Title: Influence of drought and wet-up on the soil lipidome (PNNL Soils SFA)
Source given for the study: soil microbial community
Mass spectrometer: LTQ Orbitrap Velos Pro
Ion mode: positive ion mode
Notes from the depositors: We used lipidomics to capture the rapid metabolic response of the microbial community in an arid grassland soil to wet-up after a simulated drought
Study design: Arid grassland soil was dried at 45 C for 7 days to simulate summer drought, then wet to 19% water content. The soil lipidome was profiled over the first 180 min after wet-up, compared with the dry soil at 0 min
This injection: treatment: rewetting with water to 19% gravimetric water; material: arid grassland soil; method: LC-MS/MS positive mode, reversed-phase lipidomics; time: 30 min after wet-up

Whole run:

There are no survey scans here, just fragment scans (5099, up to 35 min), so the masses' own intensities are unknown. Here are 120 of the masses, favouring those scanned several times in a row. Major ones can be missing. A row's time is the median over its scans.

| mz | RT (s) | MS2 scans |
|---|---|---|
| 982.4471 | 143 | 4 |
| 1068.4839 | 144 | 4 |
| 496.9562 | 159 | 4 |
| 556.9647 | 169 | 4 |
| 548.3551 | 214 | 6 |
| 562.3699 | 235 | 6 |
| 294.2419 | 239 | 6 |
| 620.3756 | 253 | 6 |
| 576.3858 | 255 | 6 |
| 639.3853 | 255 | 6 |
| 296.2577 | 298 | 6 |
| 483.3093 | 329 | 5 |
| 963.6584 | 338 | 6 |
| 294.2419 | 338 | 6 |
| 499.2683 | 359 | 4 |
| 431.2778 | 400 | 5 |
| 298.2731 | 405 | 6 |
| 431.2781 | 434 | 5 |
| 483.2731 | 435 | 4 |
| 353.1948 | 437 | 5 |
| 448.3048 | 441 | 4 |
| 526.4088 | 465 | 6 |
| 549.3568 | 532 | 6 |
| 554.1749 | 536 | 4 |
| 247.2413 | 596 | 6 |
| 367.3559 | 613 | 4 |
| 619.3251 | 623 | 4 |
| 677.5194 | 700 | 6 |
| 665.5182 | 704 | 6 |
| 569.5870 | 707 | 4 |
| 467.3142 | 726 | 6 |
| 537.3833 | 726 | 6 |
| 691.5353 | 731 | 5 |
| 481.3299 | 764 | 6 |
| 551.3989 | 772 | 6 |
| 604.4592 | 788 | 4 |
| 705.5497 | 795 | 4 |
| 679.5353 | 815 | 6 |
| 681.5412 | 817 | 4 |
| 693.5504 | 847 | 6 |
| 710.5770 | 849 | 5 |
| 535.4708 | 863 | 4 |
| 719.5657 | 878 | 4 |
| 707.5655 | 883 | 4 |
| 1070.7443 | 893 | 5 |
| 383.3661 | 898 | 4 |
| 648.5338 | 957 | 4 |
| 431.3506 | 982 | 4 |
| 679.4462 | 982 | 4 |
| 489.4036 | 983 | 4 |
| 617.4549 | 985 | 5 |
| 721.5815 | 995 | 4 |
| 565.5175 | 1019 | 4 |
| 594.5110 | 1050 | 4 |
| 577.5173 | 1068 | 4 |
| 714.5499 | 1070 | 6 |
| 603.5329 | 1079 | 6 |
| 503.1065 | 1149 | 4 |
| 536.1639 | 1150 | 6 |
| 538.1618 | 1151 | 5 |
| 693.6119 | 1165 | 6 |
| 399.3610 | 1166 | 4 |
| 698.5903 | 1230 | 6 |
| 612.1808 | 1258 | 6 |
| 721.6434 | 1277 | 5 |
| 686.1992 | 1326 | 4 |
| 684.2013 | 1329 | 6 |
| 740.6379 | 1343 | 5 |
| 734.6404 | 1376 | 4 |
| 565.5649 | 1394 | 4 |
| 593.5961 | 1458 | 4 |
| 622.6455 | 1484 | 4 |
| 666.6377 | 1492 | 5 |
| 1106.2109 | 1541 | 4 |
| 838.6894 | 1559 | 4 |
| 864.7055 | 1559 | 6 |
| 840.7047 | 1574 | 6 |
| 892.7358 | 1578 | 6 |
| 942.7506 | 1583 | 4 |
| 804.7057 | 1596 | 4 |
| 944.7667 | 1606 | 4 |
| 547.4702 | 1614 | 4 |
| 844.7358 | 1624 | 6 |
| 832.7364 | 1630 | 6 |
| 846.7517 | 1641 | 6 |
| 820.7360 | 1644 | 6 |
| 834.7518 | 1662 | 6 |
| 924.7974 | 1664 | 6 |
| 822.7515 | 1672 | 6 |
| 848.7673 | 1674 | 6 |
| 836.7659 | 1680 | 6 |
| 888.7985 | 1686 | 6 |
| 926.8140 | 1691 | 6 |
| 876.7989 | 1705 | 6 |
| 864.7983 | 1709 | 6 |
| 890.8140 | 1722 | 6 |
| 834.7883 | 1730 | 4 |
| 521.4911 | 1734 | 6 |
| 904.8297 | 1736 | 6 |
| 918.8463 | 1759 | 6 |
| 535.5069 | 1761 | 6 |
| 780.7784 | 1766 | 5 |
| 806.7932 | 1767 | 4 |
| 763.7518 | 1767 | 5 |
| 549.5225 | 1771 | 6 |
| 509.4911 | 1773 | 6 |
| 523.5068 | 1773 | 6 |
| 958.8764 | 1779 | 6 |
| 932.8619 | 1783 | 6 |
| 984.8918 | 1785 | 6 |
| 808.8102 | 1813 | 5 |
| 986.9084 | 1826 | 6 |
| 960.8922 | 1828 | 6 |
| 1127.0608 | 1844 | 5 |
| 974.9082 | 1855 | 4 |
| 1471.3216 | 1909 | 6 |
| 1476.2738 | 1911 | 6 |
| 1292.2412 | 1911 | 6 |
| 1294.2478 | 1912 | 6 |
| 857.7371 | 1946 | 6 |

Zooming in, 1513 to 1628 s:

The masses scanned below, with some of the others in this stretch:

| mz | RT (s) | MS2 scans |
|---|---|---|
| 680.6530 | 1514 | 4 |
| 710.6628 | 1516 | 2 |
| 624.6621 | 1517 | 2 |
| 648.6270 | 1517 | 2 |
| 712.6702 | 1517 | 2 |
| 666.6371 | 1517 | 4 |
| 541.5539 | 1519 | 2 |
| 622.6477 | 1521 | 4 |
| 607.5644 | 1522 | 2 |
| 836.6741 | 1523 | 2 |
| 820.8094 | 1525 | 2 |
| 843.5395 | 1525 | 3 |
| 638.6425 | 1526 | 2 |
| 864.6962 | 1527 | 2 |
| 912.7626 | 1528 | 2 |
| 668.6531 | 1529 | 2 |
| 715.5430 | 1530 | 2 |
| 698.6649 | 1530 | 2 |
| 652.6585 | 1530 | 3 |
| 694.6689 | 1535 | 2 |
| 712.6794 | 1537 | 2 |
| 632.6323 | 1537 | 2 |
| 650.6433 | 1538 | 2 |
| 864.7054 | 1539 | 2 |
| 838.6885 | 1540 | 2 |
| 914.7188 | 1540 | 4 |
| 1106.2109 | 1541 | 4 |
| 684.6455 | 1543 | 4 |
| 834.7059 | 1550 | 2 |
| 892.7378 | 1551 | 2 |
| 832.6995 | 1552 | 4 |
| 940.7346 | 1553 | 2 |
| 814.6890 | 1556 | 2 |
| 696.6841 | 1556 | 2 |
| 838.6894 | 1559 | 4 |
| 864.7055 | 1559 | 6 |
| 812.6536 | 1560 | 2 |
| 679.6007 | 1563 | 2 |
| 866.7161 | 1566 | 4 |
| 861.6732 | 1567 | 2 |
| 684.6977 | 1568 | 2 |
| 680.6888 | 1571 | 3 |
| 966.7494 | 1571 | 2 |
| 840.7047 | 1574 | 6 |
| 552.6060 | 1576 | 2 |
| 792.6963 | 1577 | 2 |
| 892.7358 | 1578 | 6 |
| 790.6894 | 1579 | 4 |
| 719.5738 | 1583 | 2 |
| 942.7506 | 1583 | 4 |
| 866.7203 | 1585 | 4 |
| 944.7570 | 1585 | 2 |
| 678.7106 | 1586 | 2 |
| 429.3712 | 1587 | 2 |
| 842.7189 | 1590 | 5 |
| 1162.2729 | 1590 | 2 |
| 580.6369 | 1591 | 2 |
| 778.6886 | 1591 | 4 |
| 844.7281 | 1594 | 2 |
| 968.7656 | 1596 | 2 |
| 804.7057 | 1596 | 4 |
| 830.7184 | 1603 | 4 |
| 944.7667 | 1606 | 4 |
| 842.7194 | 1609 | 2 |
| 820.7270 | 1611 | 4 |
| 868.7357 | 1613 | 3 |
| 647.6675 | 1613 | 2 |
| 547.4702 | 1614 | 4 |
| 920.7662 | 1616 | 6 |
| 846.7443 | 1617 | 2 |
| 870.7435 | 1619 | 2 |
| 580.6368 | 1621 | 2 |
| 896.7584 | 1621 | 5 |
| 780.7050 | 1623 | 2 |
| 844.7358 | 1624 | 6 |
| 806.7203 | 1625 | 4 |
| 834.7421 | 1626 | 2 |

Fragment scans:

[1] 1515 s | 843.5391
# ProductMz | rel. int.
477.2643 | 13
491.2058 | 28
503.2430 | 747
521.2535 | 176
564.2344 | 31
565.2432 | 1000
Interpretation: Ion formula probably C53H71N4O5+.
Annotated peaks: 565.2432 C33H33N4O5+; 521.2535 C32H33N4O3+; 503.2430 C32H31N4O2+

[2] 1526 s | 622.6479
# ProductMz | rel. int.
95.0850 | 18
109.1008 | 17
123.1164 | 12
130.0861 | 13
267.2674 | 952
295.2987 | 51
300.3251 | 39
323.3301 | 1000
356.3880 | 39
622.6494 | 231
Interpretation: Ion formula probably C41H84NO2+.
Annotated peaks: 622.6494 C41H84NO2+ (precursor); 323.3301 C22H43O+; 295.2987 C20H39O+; 267.2674 C18H35O+

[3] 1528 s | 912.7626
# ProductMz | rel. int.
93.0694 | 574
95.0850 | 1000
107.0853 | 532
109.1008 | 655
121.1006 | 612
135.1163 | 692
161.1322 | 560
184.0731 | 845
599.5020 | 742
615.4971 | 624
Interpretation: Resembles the [M+NH4]+ spectrum of TG 54:7 (m/z 894.7545); the precursor differs by +H2O. (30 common, 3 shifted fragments) That gives C57H102NO7+. The formula is firmer than the structure.
Annotated peaks: 615.4971 C39H67O5+; 599.5020 C39H67O4+; 161.1322 C12H17+; 135.1163 C10H15+; 121.1006 C9H13+; 109.1008 C8H13+; 107.0853 C8H11+; 95.0850 C7H11+; 93.0694 C7H9+

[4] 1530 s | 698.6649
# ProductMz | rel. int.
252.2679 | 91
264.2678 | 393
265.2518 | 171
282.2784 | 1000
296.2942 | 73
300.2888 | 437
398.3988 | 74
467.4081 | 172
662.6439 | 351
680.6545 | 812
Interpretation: C43H88NO5+; most likely C43H87NO5 as [M+H]+. No structure assigned.
Annotated peaks: 680.6545 C43H86NO4+ loss of H2O; 662.6439 C43H84NO3+ loss of 2 H2O; 398.3988 C25H52NO2+; 300.2888 C18H38NO2+; 296.2942 C19H38NO+; 282.2784 C18H36NO+; 265.2518 C18H33O+; 264.2678 C18H34N+; 252.2679 C17H34N+

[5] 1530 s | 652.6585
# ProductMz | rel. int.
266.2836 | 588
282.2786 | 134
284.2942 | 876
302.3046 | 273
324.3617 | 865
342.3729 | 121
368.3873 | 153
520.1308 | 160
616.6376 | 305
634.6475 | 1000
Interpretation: C42H86NO3+; most likely C42H85NO3 as [M+H]+. No structure assigned.
Annotated peaks: 634.6475 C42H84NO2+ loss of H2O; 616.6376 C42H82NO+ loss of 2 H2O; 368.3873 C24H50NO+; 342.3729 C22H48NO+; 324.3617 C22H46N+; 302.3046 C18H40NO2+; 284.2942 C18H38NO+; 282.2786 C18H36NO+; 266.2836 C18H36N+

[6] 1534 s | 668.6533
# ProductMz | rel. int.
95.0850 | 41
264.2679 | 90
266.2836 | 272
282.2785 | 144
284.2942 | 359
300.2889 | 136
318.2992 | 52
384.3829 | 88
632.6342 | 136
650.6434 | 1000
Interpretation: C42H86NO4+; most likely C42H85NO4 as [M+H]+. No structure assigned.
Annotated peaks: 650.6434 C42H84NO3+ loss of H2O; 632.6342 C42H82NO2+ loss of 2 H2O; 384.3829 C24H50NO2+; 318.2992 C18H40NO3+; 300.2889 C18H38NO2+; 284.2942 C18H38NO+; 282.2785 C18H36NO+; 266.2836 C18H36N+; 264.2679 C18H34N+; 95.0850 C7H11+

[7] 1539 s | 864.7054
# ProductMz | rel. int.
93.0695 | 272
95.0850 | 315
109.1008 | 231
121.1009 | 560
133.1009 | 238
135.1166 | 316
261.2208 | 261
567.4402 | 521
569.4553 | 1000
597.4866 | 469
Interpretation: [M+NH4]+ of TG 52:8, C55H90O6 (rule-based lipid annotation).
Annotated peaks: 597.4866 C39H65O4+; 569.4553 C37H61O4+; 567.4402 C37H59O4+; 261.2208 C18H29O+; 135.1166 C10H15+; 133.1009 C10H13+; 121.1009 C9H13+; 109.1008 C8H13+; 95.0850 C7H11+; 93.0695 C7H9+

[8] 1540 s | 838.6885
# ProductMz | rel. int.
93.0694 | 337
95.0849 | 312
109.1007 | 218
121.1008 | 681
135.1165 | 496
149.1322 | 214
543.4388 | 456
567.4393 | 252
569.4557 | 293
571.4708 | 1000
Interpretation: [M+NH4]+ of TG 50:7, C53H88O6 (rule-based lipid annotation).
Annotated peaks: 571.4708 C37H63O4+; 569.4557 C37H61O4+; 567.4393 C37H59O4+; 543.4388 C35H59O4+; 149.1322 C11H17+; 135.1165 C10H15+; 121.1008 C9H13+; 109.1007 C8H13+; 95.0849 C7H11+; 93.0694 C7H9+

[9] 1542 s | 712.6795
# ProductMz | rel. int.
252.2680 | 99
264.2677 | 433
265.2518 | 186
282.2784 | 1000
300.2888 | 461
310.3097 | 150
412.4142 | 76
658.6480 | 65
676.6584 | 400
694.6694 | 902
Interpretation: C44H90NO5+; most likely C44H89NO5 as [M+H]+. No structure assigned.
Annotated peaks: 694.6694 C44H88NO4+ loss of H2O; 676.6584 C44H86NO3+ loss of 2 H2O; 658.6480 C44H84NO2+ loss of 3 H2O; 412.4142 C26H54NO2+; 310.3097 C20H40NO+; 300.2888 C18H38NO2+; 282.2784 C18H36NO+; 265.2518 C18H33O+; 264.2677 C18H34N+; 252.2680 C17H34N+

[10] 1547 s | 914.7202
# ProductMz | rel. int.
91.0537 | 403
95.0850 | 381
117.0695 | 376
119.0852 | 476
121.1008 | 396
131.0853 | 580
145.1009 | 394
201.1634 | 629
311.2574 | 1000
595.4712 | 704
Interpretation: Level 3: TG 56:11 | C59H92O6 | [M+NH4]+.
Annotated peaks: 595.4712 C39H63O4+; 311.2574 C19H35O3+; 201.1634 C15H21+; 145.1009 C11H13+; 131.0853 C10H11+; 121.1008 C9H13+; 119.0852 C9H11+; 117.0695 C9H9+; 95.0850 C7H11+; 91.0537 C7H7+

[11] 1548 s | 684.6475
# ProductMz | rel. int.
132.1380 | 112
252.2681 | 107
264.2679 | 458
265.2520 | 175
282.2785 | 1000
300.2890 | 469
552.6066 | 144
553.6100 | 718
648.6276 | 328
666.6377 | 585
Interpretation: C42H86NO5+; most likely C42H85NO5 as [M+H]+. No structure assigned.
Annotated peaks: 666.6377 C42H84NO4+ loss of H2O; 648.6276 C42H82NO3+ loss of 2 H2O; 552.6066 C37H78NO+ loss of C5H8O4; 300.2890 C18H38NO2+; 282.2785 C18H36NO+; 265.2520 C18H33O+; 264.2679 C18H34N+; 252.2681 C17H34N+; 132.1380 C7H18NO+

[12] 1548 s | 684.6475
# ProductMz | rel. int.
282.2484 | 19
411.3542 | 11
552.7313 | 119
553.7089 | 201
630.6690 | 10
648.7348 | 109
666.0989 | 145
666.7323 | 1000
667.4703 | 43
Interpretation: Ion formula probably C42H86NO5+. Much of the strong signal is not assigned to this ion.

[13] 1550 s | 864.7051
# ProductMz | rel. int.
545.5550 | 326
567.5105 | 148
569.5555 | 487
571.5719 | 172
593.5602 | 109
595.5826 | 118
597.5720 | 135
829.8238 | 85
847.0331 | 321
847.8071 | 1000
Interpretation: Ion formula probably C55H94NO6+.

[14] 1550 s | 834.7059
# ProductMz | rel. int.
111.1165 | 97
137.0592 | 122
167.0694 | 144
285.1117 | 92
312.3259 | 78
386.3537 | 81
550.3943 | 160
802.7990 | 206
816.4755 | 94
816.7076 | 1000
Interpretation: By mass alone: 111.1165 C8H15+. No confident formula. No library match.

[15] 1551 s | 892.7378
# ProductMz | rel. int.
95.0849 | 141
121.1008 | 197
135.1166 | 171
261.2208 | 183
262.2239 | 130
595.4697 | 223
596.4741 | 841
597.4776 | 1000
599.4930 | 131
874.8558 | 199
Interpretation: Composition C57H98NO6+; not identified further.

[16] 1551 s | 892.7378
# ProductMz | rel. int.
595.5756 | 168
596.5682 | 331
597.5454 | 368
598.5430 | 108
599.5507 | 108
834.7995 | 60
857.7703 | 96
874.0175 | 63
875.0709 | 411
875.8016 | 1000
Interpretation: Composition C57H98NO6+; not identified further. A better scan would help confirm this. Much of the strong signal is not assigned to this ion.

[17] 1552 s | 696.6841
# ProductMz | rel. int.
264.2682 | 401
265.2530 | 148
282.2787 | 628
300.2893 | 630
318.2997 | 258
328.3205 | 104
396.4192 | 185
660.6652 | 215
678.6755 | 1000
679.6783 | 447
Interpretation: Tentatively the lipid Cer 44:0;O3 (C44H89NO4, [M+H]+).
Annotated peaks: 678.6755 C44H88NO3+ loss of H2O; 660.6652 C44H86NO2+ loss of 2 H2O; 396.4192 C26H54NO+; 328.3205 C20H42NO2+; 318.2997 C18H40NO3+; 300.2893 C18H38NO2+; 282.2787 C18H36NO+; 265.2530 C18H33O+; 264.2682 C18H34N+

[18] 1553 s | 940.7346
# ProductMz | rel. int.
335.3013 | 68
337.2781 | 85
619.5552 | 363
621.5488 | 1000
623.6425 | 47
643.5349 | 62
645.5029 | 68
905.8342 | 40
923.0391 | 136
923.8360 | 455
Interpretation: Composition C61H98NO6+; not identified further. A better scan would help confirm this.
Annotated peaks: 621.5488 C42H71NO2+•

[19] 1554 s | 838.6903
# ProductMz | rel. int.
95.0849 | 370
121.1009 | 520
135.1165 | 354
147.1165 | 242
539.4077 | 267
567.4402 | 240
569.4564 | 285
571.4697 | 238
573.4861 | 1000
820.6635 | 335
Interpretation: Level 3: TG 50:7 | C53H88O6 | [M+NH4]+.
Annotated peaks: 573.4861 C37H65O4+; 571.4697 C37H63O4+; 569.4564 C37H61O4+; 567.4402 C37H59O4+; 539.4077 C35H55O4+; 147.1165 C11H15+; 135.1165 C10H15+; 121.1009 C9H13+; 95.0849 C7H11+

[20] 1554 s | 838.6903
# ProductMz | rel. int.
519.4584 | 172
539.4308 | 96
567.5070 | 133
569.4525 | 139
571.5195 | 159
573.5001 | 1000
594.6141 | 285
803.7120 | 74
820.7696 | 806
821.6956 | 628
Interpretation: Ion formula probably C53H92NO6+.
Annotated peaks: 594.6141 C39H80NO2+; 573.5001 C41H65O+; 571.5195 C42H67+; 569.4525 C37H61O4+; 539.4308 C32H59O6+; 519.4584 C30H63O6+

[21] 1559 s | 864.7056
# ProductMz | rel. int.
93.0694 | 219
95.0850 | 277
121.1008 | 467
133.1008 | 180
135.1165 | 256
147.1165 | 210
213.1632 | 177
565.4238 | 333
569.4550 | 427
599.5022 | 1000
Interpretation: Lipid: TG 52:8 (C55H90O6, [M+NH4]+).
Annotated peaks: 599.5022 C39H67O4+; 569.4550 C37H61O4+; 565.4238 C37H57O4+; 213.1632 C16H21+; 147.1165 C11H15+; 135.1165 C10H15+; 133.1008 C10H13+; 121.1008 C9H13+; 95.0850 C7H11+; 93.0694 C7H9+

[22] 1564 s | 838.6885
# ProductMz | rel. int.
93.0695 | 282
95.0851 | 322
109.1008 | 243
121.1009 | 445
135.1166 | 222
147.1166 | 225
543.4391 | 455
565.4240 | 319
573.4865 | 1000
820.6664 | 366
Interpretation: [M+NH4]+ of TG 50:7, C53H88O6 (rule-based lipid annotation). Sum composition; the individual chains are not resolved.
Annotated peaks: 573.4865 C37H65O4+; 565.4240 C37H57O4+; 543.4391 C35H59O4+; 147.1166 C11H15+; 135.1166 C10H15+; 121.1009 C9H13+; 109.1008 C8H13+; 95.0851 C7H11+; 93.0695 C7H9+

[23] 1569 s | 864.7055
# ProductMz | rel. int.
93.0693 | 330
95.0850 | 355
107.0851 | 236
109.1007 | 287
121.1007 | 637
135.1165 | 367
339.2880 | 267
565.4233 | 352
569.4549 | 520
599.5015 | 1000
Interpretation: Level 3: TG 52:8 | C55H90O6 | [M+NH4]+. Only the total of carbons and double bonds is known.
Annotated peaks: 599.5015 C39H67O4+; 569.4549 C37H61O4+; 565.4233 C37H57O4+; 339.2880 C21H39O3+; 135.1165 C10H15+; 121.1007 C9H13+; 109.1007 C8H13+; 107.0851 C8H11+; 95.0850 C7H11+; 93.0693 C7H9+

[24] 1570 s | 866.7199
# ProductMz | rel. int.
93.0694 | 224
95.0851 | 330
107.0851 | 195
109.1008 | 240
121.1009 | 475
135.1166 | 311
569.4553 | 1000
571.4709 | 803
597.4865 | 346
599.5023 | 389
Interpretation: Lipid: TG 52:7 (C55H92O6, [M+NH4]+).
Annotated peaks: 599.5023 C39H67O4+; 597.4865 C39H65O4+; 571.4709 C37H63O4+; 569.4553 C37H61O4+; 135.1166 C10H15+; 121.1009 C9H13+; 109.1008 C8H13+; 107.0851 C8H11+; 95.0851 C7H11+; 93.0694 C7H9+

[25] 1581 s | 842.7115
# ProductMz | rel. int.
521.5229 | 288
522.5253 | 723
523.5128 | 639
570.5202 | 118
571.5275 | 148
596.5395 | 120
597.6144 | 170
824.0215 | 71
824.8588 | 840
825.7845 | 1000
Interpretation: Ion formula probably C53H94NO6+. The selected precursor is its M+2 isotope peak.

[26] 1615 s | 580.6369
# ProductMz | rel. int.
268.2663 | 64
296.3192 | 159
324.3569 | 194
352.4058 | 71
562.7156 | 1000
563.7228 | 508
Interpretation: Reads as inorganic or metal-containing ion. A better scan would help confirm this.

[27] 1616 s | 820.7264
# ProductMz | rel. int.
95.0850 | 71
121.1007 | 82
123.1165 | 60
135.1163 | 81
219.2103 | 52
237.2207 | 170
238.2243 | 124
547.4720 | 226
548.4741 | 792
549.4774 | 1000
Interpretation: By mass alone: 135.1163 C10H15+, 123.1165 C9H15+, 121.1007 C9H13+, 95.0850 C7H11+. No confident formula. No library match.

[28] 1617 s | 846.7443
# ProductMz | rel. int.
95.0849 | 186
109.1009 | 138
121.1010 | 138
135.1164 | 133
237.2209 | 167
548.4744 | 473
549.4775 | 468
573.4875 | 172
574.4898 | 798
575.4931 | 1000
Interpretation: Composition C53H98NO6+; not identified further. The selected precursor is its M+2 isotope peak.

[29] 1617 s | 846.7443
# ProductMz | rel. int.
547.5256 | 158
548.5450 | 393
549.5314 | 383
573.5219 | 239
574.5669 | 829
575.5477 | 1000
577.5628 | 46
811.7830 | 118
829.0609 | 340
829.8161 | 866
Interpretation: Ion formula probably C53H98NO6+. The selected precursor is its M+2 isotope peak.

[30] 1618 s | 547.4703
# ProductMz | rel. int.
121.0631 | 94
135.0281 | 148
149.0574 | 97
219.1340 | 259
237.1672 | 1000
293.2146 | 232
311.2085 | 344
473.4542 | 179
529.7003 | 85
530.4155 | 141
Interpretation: Composition C35H63O4+; not identified further. A better scan would help confirm this. Much of the strong signal is not assigned to this ion.

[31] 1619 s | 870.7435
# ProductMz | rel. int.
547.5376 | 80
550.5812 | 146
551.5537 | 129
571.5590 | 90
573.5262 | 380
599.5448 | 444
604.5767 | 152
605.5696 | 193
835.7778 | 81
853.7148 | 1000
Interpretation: Ion formula probably C55H98NO6+. The selected precursor is its M+2 isotope peak.

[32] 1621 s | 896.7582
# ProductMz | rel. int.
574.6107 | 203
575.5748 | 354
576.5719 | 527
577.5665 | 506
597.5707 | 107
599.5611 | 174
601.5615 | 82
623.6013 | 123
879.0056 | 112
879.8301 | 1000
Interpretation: Ion formula probably C57H100NO6+. The selected precursor is its M+2 isotope peak.

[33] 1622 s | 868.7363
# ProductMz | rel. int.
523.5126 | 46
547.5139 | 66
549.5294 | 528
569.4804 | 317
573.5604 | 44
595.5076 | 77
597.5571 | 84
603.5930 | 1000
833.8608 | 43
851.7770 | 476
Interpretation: Ion formula probably C55H98NO6+. Class: Glycerolipids.
Annotated peaks: 597.5571 C41H73O2+; 595.5076 C40H67O3+; 573.5604 C39H73O2+; 569.4804 C37H63NO3+•

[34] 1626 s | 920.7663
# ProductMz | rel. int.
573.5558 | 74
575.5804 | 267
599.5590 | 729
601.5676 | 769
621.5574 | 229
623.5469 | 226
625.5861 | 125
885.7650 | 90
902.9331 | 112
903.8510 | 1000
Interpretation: Ion formula probably C59H102NO6+.
Annotated peaks: 621.5574 C43H73O2+; 601.5676 C44H73+; 599.5590 C37H75O5+

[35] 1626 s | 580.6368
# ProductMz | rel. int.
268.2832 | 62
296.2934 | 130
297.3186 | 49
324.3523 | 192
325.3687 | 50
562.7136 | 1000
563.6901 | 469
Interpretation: Reads as inorganic or metal-containing ion. A better scan would help confirm this.

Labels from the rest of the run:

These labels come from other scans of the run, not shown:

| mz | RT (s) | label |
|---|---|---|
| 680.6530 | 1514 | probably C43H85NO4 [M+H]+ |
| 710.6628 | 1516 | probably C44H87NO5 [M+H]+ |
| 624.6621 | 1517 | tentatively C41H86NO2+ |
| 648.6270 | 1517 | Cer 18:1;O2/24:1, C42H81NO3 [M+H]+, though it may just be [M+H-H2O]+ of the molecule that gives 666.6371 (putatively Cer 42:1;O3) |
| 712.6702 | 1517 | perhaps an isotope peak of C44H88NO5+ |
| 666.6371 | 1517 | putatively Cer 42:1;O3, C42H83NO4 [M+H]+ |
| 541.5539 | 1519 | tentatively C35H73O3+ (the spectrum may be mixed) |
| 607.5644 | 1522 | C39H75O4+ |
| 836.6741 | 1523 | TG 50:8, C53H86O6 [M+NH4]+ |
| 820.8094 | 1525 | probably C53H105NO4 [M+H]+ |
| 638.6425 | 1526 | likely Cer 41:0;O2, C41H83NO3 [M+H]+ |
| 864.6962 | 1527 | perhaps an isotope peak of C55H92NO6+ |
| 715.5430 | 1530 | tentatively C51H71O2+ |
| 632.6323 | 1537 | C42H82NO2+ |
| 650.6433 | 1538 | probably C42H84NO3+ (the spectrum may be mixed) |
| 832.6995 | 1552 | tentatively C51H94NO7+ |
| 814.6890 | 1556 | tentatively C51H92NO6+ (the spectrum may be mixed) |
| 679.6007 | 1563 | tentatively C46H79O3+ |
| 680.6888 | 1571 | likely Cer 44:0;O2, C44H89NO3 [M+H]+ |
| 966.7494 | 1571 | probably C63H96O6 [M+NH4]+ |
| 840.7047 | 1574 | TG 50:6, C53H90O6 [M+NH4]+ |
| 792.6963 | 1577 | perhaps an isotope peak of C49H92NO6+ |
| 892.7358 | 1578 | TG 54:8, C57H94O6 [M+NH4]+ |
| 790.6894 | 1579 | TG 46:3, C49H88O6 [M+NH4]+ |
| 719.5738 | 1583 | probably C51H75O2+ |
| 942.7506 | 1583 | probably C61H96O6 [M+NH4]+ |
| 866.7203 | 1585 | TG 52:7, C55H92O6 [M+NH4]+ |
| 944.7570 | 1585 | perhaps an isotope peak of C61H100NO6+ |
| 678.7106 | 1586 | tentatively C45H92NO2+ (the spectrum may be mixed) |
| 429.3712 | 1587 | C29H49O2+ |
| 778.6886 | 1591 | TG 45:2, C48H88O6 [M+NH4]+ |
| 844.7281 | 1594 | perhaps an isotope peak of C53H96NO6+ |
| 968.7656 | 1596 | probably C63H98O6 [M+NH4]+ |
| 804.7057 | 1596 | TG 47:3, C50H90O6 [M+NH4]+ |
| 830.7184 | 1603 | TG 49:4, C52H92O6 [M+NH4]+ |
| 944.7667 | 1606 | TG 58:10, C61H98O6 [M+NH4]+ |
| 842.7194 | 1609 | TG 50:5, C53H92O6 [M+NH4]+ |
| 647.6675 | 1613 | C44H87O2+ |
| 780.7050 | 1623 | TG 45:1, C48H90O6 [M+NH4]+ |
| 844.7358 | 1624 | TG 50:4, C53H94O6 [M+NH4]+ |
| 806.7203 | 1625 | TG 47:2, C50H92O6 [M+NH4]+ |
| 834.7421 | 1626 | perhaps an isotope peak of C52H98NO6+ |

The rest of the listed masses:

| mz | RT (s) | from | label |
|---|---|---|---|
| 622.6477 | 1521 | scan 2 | tentatively C41H84NO2+ |
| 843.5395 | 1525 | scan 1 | tentatively C53H71N4O5+ |
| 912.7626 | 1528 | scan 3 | C57H102NO7+ |
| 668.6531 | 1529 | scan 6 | probably C42H85NO4 [M+H]+ |
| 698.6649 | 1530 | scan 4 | probably C43H87NO5 [M+H]+ |
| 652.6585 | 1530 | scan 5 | probably C42H85NO3 [M+H]+ |
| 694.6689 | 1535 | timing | probably [M+H-H2O]+ of the molecule that gives 712.6794 (C44H89NO5) |
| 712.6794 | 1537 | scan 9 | probably C44H89NO5 [M+H]+ |
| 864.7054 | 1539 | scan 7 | TG 52:8, C55H90O6 [M+NH4]+ |
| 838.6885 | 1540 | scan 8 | TG 50:7, C53H88O6 [M+NH4]+ |
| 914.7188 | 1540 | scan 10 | TG 56:11, C59H92O6 [M+NH4]+ |
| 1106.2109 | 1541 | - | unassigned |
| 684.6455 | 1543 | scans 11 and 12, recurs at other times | probably C42H85NO5 [M+H]+ (perhaps background, or a peak's tail) |
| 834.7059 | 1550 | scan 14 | unassigned |
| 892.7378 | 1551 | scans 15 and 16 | probably C57H98NO6+ |
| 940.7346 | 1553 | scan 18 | probably C61H98NO6+ |
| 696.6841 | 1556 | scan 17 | tentatively Cer 44:0;O3, C44H89NO4 [M+H]+ |
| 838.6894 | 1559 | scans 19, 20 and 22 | TG 50:7, C53H88O6 [M+NH4]+ |
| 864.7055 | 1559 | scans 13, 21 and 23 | TG 52:8, C55H90O6 [M+NH4]+ |
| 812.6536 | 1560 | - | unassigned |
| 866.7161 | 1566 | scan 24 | TG 52:7, C55H92O6 [M+NH4]+ |
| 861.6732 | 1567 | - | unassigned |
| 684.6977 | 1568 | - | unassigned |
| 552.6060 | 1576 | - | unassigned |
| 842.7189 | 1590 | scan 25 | perhaps an isotope peak of C53H94NO6+ |
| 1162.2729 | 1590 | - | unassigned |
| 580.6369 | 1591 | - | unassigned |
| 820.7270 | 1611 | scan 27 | unassigned |
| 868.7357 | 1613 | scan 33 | tentatively C55H98NO6+ |
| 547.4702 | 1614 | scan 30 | probably C35H63O4+ (the spectrum may be mixed) |
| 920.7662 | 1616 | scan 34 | tentatively C59H102NO6+ |
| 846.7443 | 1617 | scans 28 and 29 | perhaps an isotope peak of C53H98NO6+ |
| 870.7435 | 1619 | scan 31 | perhaps an isotope peak of C55H98NO6+ |
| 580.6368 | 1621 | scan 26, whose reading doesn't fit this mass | unassigned |
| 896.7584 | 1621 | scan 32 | perhaps an isotope peak of C57H100NO6+ |

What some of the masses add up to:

- At 1537 s, 2 masses probably come from one molecule, C44H89NO5: 712.6794 [M+H]+ and 694.6689 [M+H-H2O]+.